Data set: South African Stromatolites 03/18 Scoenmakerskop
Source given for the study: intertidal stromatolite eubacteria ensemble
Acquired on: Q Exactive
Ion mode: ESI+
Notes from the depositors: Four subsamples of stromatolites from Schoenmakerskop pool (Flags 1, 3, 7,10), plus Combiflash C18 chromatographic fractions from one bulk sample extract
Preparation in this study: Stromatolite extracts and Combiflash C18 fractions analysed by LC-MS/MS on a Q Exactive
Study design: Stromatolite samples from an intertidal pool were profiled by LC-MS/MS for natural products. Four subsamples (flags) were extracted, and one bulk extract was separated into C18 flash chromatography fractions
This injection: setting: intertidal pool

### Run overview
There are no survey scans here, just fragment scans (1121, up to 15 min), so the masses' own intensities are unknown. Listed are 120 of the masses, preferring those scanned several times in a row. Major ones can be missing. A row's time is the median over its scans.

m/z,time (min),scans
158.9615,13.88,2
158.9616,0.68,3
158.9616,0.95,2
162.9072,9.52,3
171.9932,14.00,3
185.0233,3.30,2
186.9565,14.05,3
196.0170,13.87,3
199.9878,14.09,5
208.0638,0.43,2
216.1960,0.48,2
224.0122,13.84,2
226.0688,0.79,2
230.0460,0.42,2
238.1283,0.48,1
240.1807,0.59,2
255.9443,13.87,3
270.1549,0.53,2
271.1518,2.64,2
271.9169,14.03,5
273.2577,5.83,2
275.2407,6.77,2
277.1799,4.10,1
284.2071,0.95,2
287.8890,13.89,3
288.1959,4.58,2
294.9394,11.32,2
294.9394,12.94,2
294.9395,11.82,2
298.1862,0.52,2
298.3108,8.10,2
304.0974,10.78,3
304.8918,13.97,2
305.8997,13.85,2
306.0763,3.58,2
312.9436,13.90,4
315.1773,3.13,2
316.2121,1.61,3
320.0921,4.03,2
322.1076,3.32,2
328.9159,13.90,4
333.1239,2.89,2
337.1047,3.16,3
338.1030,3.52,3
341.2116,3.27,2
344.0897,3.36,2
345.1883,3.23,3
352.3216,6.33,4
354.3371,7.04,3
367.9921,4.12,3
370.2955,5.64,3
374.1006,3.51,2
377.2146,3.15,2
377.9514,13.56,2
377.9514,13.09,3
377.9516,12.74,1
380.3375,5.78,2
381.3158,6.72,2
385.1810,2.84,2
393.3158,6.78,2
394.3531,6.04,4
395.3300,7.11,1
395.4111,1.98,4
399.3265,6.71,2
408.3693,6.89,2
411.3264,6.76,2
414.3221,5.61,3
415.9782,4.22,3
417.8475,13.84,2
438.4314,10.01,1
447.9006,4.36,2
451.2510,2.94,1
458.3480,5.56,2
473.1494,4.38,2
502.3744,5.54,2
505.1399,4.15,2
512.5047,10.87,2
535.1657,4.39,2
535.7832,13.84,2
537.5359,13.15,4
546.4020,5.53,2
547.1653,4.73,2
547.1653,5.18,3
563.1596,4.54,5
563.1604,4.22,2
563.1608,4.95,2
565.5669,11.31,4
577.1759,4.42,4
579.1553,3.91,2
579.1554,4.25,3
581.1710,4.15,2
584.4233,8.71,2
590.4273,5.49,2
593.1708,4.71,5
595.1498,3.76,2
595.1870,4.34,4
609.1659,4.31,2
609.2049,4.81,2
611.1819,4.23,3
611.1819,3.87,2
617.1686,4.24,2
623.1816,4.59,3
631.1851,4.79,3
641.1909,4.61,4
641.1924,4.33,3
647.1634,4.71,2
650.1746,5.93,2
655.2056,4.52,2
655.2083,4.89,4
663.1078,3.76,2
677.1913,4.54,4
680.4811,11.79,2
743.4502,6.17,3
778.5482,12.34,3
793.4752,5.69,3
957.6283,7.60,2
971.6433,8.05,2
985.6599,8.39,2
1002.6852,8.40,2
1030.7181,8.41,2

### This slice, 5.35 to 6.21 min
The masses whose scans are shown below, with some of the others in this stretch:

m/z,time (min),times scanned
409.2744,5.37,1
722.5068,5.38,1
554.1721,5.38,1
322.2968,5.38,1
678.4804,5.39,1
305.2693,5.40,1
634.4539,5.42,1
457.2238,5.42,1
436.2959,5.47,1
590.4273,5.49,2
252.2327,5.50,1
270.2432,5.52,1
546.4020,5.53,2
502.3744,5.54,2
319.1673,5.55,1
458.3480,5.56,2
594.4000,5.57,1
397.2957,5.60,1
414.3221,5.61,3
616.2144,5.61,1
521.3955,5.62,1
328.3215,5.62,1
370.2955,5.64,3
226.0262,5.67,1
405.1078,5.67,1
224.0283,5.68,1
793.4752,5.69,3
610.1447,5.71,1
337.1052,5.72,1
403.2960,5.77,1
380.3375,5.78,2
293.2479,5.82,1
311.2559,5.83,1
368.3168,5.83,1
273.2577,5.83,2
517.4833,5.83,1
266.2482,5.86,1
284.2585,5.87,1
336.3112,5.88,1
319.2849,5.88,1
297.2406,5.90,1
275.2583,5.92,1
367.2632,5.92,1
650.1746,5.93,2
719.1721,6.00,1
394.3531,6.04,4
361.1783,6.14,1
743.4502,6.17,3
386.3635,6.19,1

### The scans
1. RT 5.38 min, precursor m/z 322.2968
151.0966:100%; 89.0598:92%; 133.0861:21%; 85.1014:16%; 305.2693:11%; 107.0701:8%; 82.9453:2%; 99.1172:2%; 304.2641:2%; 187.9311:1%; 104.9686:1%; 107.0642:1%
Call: [M+NH4]+ of C17H36O4; a weak lead is 2-[2-(2-undecoxyethoxy)ethoxy]ethanol, CCCCCCCCCCCOCCOCCOCCO or something close to it. Likely class: Organooxygen compounds.
Fragment ions: 85.1014 C6H13+ | 107.0701 C4H11O3+ | 151.0966 C6H15O4+ | 305.2693 C17H37O4+ (loss of NH3)

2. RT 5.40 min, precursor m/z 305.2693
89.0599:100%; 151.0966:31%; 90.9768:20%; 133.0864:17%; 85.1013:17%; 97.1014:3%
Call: Elutes with scan 1, and the two masses fit one molecule, C17H36O4, as [M+NH4]+ there and [M+H]+ here. [M+H]+ of C17H36O4; a weak lead is 2-[2-(2-undecoxyethoxy)ethoxy]ethanol, CCCCCCCCCCCOCCOCCOCCO or something close to it. Likely class: Organooxygen compounds.
Fragment ions: 85.1013 C6H13+ | 151.0966 C6H15O4+

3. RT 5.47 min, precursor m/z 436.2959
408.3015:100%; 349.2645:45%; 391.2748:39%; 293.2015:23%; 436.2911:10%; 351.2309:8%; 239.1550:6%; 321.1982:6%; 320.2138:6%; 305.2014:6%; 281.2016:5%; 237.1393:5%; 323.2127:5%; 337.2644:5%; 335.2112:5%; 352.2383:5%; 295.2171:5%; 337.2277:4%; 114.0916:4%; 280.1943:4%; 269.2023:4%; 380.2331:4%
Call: C27H38N3O2+; most likely C27H37N3O2 as [M+H]+. No structure assigned.
Fragment ions: 114.0916 C6H12NO+ | 237.1393 C16H17N2+ | 239.1550 C16H19N2+ | 281.2016 C19H25N2+ | 293.2015 C20H25N2+ | 295.2171 C20H27N2+ | 305.2014 C21H25N2+ | 323.2127 C21H27N2O+ | 335.2112 C22H27N2O+ | 337.2277 C22H29N2O+ (loss of C5H9NO) | 337.2644 C23H33N2+ (loss of C4H5NO2) | 349.2645 C24H33N2+ (loss of C3H5NO2) | 352.2383 C22H30N3O+ (loss of C5H8O) | 391.2748 C26H35N2O+ (loss of CH3NO) | 408.3015 C26H38N3O+ (loss of CO) | 436.2911 C27H38N3O2+ precursor
Ranked candidates for C27H37N3O2 [M+H]+: C=CC1(C)CCC(C)(C(C)C)c2cc3c4c(c[nH]c4c21)CC(=O)NC(=O)C(C(C)C)N3C 0.08 | C=CC1(C)C=CC(C)(C(C)C)c2cc3c4c(c[nH]c4c21)CC(CO)N=C(O)C(C(C)C)N3 (in silico) 0.05 | C=CC1(C)C=CC(C)(C(C)C)c2c1cc1c3c(c[nH]c23)CC(CO)N=C(O)C(C(C)C)N1 (in silico) 0.04 | not listed 0.83

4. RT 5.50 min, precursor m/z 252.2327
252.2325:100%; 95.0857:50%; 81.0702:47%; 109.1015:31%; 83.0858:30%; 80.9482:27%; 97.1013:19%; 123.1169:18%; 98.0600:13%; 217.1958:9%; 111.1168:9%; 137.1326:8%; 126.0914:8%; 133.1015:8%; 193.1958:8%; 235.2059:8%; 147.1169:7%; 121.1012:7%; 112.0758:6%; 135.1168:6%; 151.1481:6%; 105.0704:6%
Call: The ion is C16H30NO+.
Fragment ions: 81.0702 C6H9+ | 83.0858 C6H11+ | 95.0857 C7H11+ | 97.1013 C7H13+ | 98.0600 C5H8NO+ | 105.0704 C8H9+ | 109.1015 C8H13+ | 111.1168 C8H15+ | 112.0758 C6H10NO+ | 121.1012 C9H13+ | 123.1169 C9H15+ | 126.0914 C7H12NO+ | 133.1015 C10H13+ | 135.1168 C10H15+ | 137.1326 C10H17+ | 151.1481 C11H19+ | 193.1958 C14H25+ (loss of C2H5NO) | 217.1958 C16H25+ (loss of H2O + NH3) | 235.2059 C16H27O+ (loss of NH3) | 252.2325 C16H30NO+ precursor

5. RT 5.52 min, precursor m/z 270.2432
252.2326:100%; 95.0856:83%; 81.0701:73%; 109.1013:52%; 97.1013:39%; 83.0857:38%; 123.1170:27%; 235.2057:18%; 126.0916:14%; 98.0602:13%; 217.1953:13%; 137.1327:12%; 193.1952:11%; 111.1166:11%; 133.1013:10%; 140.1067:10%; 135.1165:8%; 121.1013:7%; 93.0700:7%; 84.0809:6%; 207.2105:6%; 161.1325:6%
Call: The ion is C16H32NO2+.
Fragment ions: 81.0701 C6H9+ | 83.0857 C6H11+ | 84.0809 C5H10N+ | 93.0700 C7H9+ | 95.0856 C7H11+ | 97.1013 C7H13+ | 98.0602 C5H8NO+ | 109.1013 C8H13+ | 111.1166 C8H15+ | 121.1013 C9H13+ | 123.1170 C9H15+ | 126.0916 C7H12NO+ | 133.1013 C10H13+ | 135.1165 C10H15+ | 137.1327 C10H17+ | 140.1067 C8H14NO+ | 193.1952 C14H25+ (loss of C2H7NO2) | 207.2105 C15H27+ (loss of CH5NO2) | 217.1953 C16H25+ (loss of 2 H2O + NH3) | 235.2057 C16H27O+ (loss of H2O + NH3) | 252.2326 C16H30NO+ (loss of H2O)

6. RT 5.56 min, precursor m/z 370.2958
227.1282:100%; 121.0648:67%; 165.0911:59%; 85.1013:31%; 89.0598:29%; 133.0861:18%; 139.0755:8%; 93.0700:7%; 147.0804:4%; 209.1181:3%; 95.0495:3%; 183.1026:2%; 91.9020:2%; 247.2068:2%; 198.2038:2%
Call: C21H40NO4+; most likely C21H36O4 as [M+NH4]+. No structure assigned. Likely class: Phenol ethers.
Fragment ions: 85.1013 C6H13+ | 93.0700 C7H9+ | 121.0648 C8H9O+ | 139.0755 C8H11O2+ | 147.0804 C10H11O+ | 165.0911 C10H13O2+ | 227.1282 C12H19O4+
Ranked candidates for C21H36O4 [M+NH4]+: CCCCCCC(C)(C)c1ccc(OCCOCCOCCO)cc1 0.29 | not listed 0.71

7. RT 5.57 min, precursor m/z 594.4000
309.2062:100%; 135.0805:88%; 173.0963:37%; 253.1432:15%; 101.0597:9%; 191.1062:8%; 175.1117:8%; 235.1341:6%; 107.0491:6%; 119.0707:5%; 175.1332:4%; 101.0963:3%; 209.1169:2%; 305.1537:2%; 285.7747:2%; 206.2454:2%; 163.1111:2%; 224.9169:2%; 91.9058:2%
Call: C33H56NO8+; most likely C33H52O8 as [M+NH4]+. No structure assigned. Likely class: Benzene and substituted derivatives.
Fragment ions: 101.0597 C5H9O2+ | 107.0491 C7H7O+ | 119.0707 C5H11O3+ | 135.0805 C9H11O+ | 173.0963 C12H13O+ | 175.1117 C12H15O+ | 191.1062 C12H15O2+ | 235.1341 C14H19O3+ | 253.1432 C14H21O4+ | 309.2062 C18H29O4+
Ranked candidates for C33H52O8 [M+NH4]+: CCCCOCCOCC(O)COc1ccc(C(C)(C)c2ccc(OCC(O)COCCOCCCC)cc2)cc1 (in silico) 0.21 | not listed 0.79

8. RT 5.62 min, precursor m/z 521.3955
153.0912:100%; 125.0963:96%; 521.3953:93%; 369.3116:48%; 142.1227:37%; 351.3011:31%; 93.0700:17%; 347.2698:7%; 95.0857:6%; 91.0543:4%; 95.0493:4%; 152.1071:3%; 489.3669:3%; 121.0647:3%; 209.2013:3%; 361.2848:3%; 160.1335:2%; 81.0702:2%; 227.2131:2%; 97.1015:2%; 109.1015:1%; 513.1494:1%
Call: The ion is C30H53N2O5+.
Fragment ions: 93.0700 C7H9+ | 95.0857 C7H11+ | 125.0963 C8H13O+ | 142.1227 C8H16NO+ | 153.0912 C9H13O2+ | 347.2698 C21H35N2O2+ | 351.3011 C21H39N2O2+ | 369.3116 C21H41N2O3+ | 521.3953 C30H53N2O5+ precursor

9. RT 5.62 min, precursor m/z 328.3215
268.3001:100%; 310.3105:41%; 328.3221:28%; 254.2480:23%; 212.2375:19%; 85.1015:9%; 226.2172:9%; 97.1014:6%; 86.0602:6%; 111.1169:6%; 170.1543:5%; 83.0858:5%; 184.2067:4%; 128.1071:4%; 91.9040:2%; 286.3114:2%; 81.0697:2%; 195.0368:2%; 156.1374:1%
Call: C20H42NO2+; most likely C20H41NO2 as [M+H]+. No structure assigned.
Fragment ions: 83.0858 C6H11+ | 85.1015 C6H13+ | 86.0602 C4H8NO+ | 97.1014 C7H13+ | 111.1169 C8H15+ | 170.1543 C10H20NO+ | 184.2067 C12H26N+ | 212.2375 C14H30N+ | 226.2172 C14H28NO+ | 254.2480 C16H32NO+ (loss of C4H10O) | 268.3001 C18H38N+ (loss of C2H4O2) | 310.3105 C20H40NO+ (loss of H2O) | 328.3221 C20H42NO2+ precursor
Ranked candidates for C20H41NO2 [M+H]+: N-[(2S,3R)-3-hydroxyoctadecan-2-yl]acetamide, CCCCCCCCCCCCCCCC(O)C(C)NC(C)=O 0.10 | N-(18-hydroxyoctadecyl)acetamide, CC(=O)NCCCCCCCCCCCCCCCCCCO 0.10 | CCCCCCC(O)CCCCCCCCCCCNC(C)=O (in silico) 0.09 | not listed 0.71

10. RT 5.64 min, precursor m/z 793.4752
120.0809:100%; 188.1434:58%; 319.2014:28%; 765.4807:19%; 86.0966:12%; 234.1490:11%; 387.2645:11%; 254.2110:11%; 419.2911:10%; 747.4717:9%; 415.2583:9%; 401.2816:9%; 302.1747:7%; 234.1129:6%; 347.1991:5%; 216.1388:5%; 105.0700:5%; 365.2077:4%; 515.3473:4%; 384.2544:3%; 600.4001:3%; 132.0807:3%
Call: Precursor loses CO to 765.4807. Fragments with one fitting formula: 120.0809 C8H10N+, 86.0966 C5H12N+. Often a marker: 120.0809 (phenylalanine immonium); isomers are possible. Formula: undetermined. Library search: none.

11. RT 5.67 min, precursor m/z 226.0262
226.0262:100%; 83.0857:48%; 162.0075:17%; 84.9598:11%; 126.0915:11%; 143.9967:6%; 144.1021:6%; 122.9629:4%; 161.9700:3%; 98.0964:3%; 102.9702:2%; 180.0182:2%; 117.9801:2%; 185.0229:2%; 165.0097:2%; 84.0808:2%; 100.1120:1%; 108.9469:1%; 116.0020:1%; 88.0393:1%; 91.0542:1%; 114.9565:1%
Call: Formula: undetermined. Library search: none.

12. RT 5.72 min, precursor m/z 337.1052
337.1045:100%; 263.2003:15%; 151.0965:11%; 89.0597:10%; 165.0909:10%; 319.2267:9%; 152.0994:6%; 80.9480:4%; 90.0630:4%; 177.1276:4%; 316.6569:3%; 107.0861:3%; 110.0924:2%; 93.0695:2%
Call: Fragments with one fitting formula: 107.0861 C8H11+, 93.0695 C7H9+, 89.0597 C4H9O2+. Often a marker: 89.0597 (polyethylene glycol unit); isomers are possible. Formula: undetermined. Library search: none.

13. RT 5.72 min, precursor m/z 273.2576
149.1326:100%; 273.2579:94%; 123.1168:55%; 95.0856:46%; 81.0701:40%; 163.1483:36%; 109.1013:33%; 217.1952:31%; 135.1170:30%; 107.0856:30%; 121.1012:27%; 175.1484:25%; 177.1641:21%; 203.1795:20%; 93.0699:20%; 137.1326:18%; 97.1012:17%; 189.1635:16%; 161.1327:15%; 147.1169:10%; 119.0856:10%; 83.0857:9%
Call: The ion is C20H33+.
Fragment ions: 81.0701 C6H9+ | 83.0857 C6H11+ | 93.0699 C7H9+ | 95.0856 C7H11+ | 97.1012 C7H13+ | 107.0856 C8H11+ | 109.1013 C8H13+ | 119.0856 C9H11+ | 121.1012 C9H13+ | 123.1168 C9H15+ | 135.1170 C10H15+ | 137.1326 C10H17+ | 147.1169 C11H15+ | 149.1326 C11H17+ | 161.1327 C12H17+ | 163.1483 C12H19+ | 175.1484 C13H19+ (loss of C7H14) | 177.1641 C13H21+ (loss of C7H12) | 189.1635 C14H21+ (loss of C6H12) | 203.1795 C15H23+ (loss of C5H10) | 217.1952 C16H25+ (loss of C4H8) | 273.2579 C20H33+ precursor

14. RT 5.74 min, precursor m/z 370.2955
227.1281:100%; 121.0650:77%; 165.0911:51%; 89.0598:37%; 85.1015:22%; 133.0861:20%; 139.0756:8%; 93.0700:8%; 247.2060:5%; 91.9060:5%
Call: C21H40NO4+; most likely C21H36O4 as [M+NH4]+. No structure assigned. Likely class: Phenol ethers.
Fragment ions: 85.1015 C6H13+ | 93.0700 C7H9+ | 121.0650 C8H9O+ | 139.0756 C8H11O2+ | 165.0911 C10H13O2+ | 227.1281 C12H19O4+
Ranked candidates for C21H36O4 [M+NH4]+: CCCCCCC(C)(C)c1ccc(OCCOCCOCCO)cc1 0.29 | not listed 0.71

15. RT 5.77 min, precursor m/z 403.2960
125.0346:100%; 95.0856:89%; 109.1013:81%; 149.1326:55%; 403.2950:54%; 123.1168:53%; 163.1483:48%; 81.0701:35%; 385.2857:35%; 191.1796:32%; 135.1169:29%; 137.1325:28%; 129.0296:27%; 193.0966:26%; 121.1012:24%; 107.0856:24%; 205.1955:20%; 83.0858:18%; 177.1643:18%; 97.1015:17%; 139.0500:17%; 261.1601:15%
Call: Tentative composition C24H39N2O3+.
Fragment ions: 81.0701 C6H9+ | 83.0858 C6H11+ | 95.0856 C7H11+ | 97.1015 C7H13+ | 107.0856 C8H11+ | 109.1013 C8H13+ | 121.1012 C9H13+ | 123.1168 C9H15+ | 125.0346 C5H5N2O2+ | 129.0296 C4H5N2O3+ | 135.1169 C10H15+ | 137.1325 C10H17+ | 139.0500 C6H7N2O2+ | 149.1326 C11H17+ | 163.1483 C12H19+ | 177.1643 C13H21+ | 191.1796 C14H23+ | 193.0966 C10H13N2O2+ | 205.1955 C15H25+ | 261.1601 C15H21N2O2+ | 385.2857 C24H37N2O2+ (loss of H2O) | 403.2950 C24H39N2O3+ precursor

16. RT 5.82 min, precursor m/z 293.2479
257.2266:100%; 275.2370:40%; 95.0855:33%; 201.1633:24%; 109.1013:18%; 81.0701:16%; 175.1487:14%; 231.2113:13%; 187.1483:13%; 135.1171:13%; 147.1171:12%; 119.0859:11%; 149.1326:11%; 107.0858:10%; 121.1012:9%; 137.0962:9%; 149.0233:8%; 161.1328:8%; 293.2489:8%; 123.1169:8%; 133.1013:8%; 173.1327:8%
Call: C19H33O2+; most likely C19H32O2 as [M+H]+. No structure assigned.
Fragment ions: 81.0701 C6H9+ | 95.0855 C7H11+ | 107.0858 C8H11+ | 109.1013 C8H13+ | 119.0859 C9H11+ | 121.1012 C9H13+ | 123.1169 C9H15+ | 133.1013 C10H13+ | 135.1171 C10H15+ | 137.0962 C9H13O+ | 147.1171 C11H15+ | 149.1326 C11H17+ | 161.1328 C12H17+ | 175.1487 C13H19+ | 231.2113 C17H27+ (loss of C2H6O2) | 257.2266 C19H29+ (loss of 2 H2O) | 275.2370 C19H31O+ (loss of H2O) | 293.2489 C19H33O2+ precursor

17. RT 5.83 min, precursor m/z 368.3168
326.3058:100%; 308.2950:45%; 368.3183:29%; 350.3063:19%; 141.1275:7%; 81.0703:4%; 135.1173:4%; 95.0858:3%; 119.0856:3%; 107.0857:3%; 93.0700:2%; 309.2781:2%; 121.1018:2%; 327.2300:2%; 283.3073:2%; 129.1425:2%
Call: Tentative composition C22H42NO3+.
Fragment ions: 81.0703 C6H9+ | 141.1275 C9H17O+ | 308.2950 C20H38NO+ (loss of C2H4O2) | 326.3058 C20H40NO2+ (loss of C2H2O) | 350.3063 C22H40NO2+ (loss of H2O) | 368.3183 C22H42NO3+ precursor

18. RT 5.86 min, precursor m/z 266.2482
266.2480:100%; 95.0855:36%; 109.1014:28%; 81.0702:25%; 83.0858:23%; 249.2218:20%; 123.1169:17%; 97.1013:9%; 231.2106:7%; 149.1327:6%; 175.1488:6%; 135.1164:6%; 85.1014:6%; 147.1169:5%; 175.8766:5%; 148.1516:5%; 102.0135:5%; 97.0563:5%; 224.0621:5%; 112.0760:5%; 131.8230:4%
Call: The ion is C17H32NO+.
Fragment ions: 81.0702 C6H9+ | 83.0858 C6H11+ | 85.1014 C6H13+ | 95.0855 C7H11+ | 97.1013 C7H13+ | 109.1014 C8H13+ | 112.0760 C6H10NO+ | 123.1169 C9H15+ | 135.1164 C10H15+ | 149.1327 C11H17+ | 231.2106 C17H27+ (loss of H2O + NH3) | 249.2218 C17H29O+ (loss of NH3) | 266.2480 C17H32NO+ precursor

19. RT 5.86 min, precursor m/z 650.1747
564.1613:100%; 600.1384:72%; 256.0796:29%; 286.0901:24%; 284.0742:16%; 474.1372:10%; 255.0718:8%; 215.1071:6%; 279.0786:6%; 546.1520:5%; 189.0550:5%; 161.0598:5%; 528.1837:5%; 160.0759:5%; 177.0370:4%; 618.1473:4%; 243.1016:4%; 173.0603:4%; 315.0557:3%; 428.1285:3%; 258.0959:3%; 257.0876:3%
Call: Formula candidates: C33H29N3NaO10+, score 0.44. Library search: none.

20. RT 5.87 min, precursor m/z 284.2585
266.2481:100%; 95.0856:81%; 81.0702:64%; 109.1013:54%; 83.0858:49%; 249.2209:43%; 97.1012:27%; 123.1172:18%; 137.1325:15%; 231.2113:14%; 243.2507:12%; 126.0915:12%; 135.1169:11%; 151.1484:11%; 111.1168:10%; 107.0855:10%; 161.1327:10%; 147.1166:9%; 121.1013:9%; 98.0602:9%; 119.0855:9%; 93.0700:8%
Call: The ion is C17H34NO2+.
Fragment ions: 81.0702 C6H9+ | 83.0858 C6H11+ | 93.0700 C7H9+ | 95.0856 C7H11+ | 97.1012 C7H13+ | 98.0602 C5H8NO+ | 107.0855 C8H11+ | 109.1013 C8H13+ | 111.1168 C8H15+ | 119.0855 C9H11+ | 121.1013 C9H13+ | 123.1172 C9H15+ | 126.0915 C7H12NO+ | 135.1169 C10H15+ | 137.1325 C10H17+ | 147.1166 C11H15+ | 151.1484 C11H19+ | 231.2113 C17H27+ (loss of 2 H2O + NH3) | 249.2209 C17H29O+ (loss of H2O + NH3) | 266.2481 C17H32NO+ (loss of H2O)

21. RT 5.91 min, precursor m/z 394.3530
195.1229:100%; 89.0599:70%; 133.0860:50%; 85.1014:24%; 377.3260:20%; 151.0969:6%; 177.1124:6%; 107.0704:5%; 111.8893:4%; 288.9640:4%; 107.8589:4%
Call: C21H48NO5+; most likely C21H44O5 as [M+NH4]+. No structure assigned. Likely class: Organooxygen compounds.
Fragment ions: 85.1014 C6H13+ | 107.0704 C4H11O3+ | 151.0969 C6H15O4+ | 195.1229 C8H19O5+ | 377.3260 C21H45O5+ (loss of NH3)
Ranked candidates for C21H44O5 [M+NH4]+: 2-[2-[2-(2-tridecoxyethoxy)ethoxy]ethoxy]ethanol, CCCCCCCCCCCCCOCCOCCOCCOCCO 0.13 | 2-[2-[2-(2-tridecan-7-yloxyethoxy)ethoxy]ethoxy]ethanol, CCCCCCC(CCCCCC)OCCOCCOCCOCCO 0.06 | CCCCCCCCCCCC(C)OCCOCCOCCOCCO (in silico) 0.04 | not listed 0.77

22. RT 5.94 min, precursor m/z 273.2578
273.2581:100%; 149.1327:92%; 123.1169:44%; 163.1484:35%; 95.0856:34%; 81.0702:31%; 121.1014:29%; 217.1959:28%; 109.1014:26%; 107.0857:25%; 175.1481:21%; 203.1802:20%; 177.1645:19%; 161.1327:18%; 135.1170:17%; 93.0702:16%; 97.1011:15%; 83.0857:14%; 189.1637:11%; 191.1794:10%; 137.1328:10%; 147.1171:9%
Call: The ion is C20H33+.
Fragment ions: 81.0702 C6H9+ | 83.0857 C6H11+ | 93.0702 C7H9+ | 95.0856 C7H11+ | 97.1011 C7H13+ | 107.0857 C8H11+ | 109.1014 C8H13+ | 121.1014 C9H13+ | 123.1169 C9H15+ | 135.1170 C10H15+ | 137.1328 C10H17+ | 147.1171 C11H15+ | 149.1327 C11H17+ | 161.1327 C12H17+ | 163.1484 C12H19+ | 175.1481 C13H19+ (loss of C7H14) | 177.1645 C13H21+ (loss of C7H12) | 189.1637 C14H21+ (loss of C6H12) | 191.1794 C14H23+ (loss of C6H10) | 203.1802 C15H23+ (loss of C5H10) | 217.1959 C16H25+ (loss of C4H8) | 273.2581 C20H33+ precursor

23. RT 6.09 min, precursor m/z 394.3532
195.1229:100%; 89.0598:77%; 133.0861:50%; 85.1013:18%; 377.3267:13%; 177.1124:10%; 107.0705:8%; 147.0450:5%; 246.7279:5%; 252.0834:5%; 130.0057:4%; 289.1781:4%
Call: C21H48NO5+; most likely C21H44O5 as [M+NH4]+. No structure assigned. Likely class: Organooxygen compounds.
Fragment ions: 85.1013 C6H13+ | 107.0705 C4H11O3+ | 195.1229 C8H19O5+ | 377.3267 C21H45O5+ (loss of NH3)
Ranked candidates for C21H44O5 [M+NH4]+: 2-[2-[2-(2-tridecoxyethoxy)ethoxy]ethoxy]ethanol, CCCCCCCCCCCCCOCCOCCOCCOCCO 0.13 | 2-[2-[2-(2-tridecan-7-yloxyethoxy)ethoxy]ethoxy]ethanol, CCCCCCC(CCCCCC)OCCOCCOCCOCCO 0.06 | CCCCCCCCCCCC(C)OCCOCCOCCOCCO (in silico) 0.04 | not listed 0.77

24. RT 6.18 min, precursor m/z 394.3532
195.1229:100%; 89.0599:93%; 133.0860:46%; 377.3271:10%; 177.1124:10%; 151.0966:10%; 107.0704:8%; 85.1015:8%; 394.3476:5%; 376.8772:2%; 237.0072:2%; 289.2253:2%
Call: C21H48NO5+; most likely C21H44O5 as [M+NH4]+. No structure assigned. Likely class: Organooxygen compounds.
Fragment ions: 85.1015 C6H13+ | 107.0704 C4H11O3+ | 151.0966 C6H15O4+ | 195.1229 C8H19O5+ | 377.3271 C21H45O5+ (loss of NH3)
Ranked candidates for C21H44O5 [M+NH4]+: 2-[2-[2-(2-tridecoxyethoxy)ethoxy]ethoxy]ethanol, CCCCCCCCCCCCCOCCOCCOCCOCCO 0.13 | 2-[2-[2-(2-tridecan-7-yloxyethoxy)ethoxy]ethoxy]ethanol, CCCCCCC(CCCCCC)OCCOCCOCCOCCO 0.06 | CCCCCCCCCCCC(C)OCCOCCOCCOCCO (in silico) 0.04 | not listed 0.77

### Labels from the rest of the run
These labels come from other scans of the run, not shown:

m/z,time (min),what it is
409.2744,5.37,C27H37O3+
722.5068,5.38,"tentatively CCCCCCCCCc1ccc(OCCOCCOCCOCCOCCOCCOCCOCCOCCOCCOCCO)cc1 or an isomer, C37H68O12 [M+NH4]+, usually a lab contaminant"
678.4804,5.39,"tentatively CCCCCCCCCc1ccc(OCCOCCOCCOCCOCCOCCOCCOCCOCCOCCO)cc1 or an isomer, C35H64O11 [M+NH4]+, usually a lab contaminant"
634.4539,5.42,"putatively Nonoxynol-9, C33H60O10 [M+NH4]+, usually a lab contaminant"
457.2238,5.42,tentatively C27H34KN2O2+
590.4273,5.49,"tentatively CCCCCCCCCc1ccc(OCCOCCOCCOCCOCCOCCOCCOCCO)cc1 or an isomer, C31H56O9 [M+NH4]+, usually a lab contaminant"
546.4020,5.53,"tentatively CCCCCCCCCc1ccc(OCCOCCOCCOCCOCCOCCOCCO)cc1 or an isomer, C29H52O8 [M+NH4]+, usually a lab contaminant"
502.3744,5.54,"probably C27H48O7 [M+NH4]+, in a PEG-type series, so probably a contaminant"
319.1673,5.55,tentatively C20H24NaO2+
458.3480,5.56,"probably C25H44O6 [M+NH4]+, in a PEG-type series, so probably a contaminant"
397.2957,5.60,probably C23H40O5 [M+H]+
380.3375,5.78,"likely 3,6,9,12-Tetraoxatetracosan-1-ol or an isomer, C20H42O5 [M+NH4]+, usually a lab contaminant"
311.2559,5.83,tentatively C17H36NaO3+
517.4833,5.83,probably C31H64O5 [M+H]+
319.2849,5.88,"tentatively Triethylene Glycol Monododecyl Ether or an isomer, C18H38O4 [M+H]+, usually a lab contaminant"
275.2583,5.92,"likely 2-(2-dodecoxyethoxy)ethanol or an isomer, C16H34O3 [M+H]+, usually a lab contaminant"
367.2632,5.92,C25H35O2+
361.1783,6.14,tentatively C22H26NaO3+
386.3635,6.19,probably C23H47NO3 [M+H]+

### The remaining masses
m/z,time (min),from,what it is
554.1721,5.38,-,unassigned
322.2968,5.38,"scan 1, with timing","probably [M+NH4]+ of the molecule that gives 305.2693 (tentatively 2-[2-(2-undecoxyethoxy)ethoxy]ethanol or an isomer), usually a lab contaminant"
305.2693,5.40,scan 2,"tentatively 2-[2-(2-undecoxyethoxy)ethoxy]ethanol or an isomer, C17H36O4 [M+H]+, usually a lab contaminant"
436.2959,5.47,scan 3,probably C27H37N3O2 [M+H]+
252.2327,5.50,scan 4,C16H30NO+
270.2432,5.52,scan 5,C16H32NO2+
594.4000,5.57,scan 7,probably C33H52O8 [M+NH4]+
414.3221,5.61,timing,probably [M+NH4]+ of the molecule that gives 397.2957 (C23H40O5)
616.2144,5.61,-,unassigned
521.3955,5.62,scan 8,C30H53N2O5+
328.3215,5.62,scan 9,probably C20H41NO2 [M+H]+
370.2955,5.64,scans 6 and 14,"probably C21H36O4 [M+NH4]+, in a PEG-type series, so probably a contaminant"
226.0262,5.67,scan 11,unassigned
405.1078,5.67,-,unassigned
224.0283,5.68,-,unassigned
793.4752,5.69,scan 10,unassigned
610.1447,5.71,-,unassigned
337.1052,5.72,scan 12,unassigned
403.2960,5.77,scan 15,tentatively C24H39N2O3+
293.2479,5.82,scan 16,probably C19H32O2 [M+H]+
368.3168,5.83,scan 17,tentatively C22H42NO3+
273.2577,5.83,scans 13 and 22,C20H33+
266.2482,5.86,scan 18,C17H32NO+
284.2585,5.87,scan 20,C17H34NO2+
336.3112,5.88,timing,"probably [M+NH4]+ of the molecule that gives 319.2849 (tentatively Triethylene Glycol Monododecyl Ether or an isomer), usually a lab contaminant"
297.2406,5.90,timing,"probably [M+Na]+ of the molecule that gives 275.2583 (likely 2-(2-dodecoxyethoxy)ethanol or an isomer), usually a lab contaminant"
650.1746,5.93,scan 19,unassigned
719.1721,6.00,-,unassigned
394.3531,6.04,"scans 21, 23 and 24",probably C21H44O5 [M+NH4]+
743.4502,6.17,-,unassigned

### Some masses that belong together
- At 5.40 min, 2 masses probably come from one molecule, tentatively 2-[2-(2-undecoxyethoxy)ethoxy]ethanol or an isomer (C17H36O4), usually a lab contaminant: 305.2693 [M+H]+ and 322.2968 [M+NH4]+.
- At 5.60 min, 2 masses probably come from one molecule, C23H40O5: 397.2957 [M+H]+ and 414.3221 [M+NH4]+.
- At 5.88 min, 2 masses probably come from one molecule, tentatively Triethylene Glycol Monododecyl Ether or an isomer (C18H38O4), usually a lab contaminant: 319.2849 [M+H]+ and 336.3112 [M+NH4]+.
- At 5.92 min, 2 masses probably come from one molecule, likely 2-(2-dodecoxyethoxy)ethanol or an isomer (C16H34O3), usually a lab contaminant: 275.2583 [M+H]+ and 297.2406 [M+Na]+.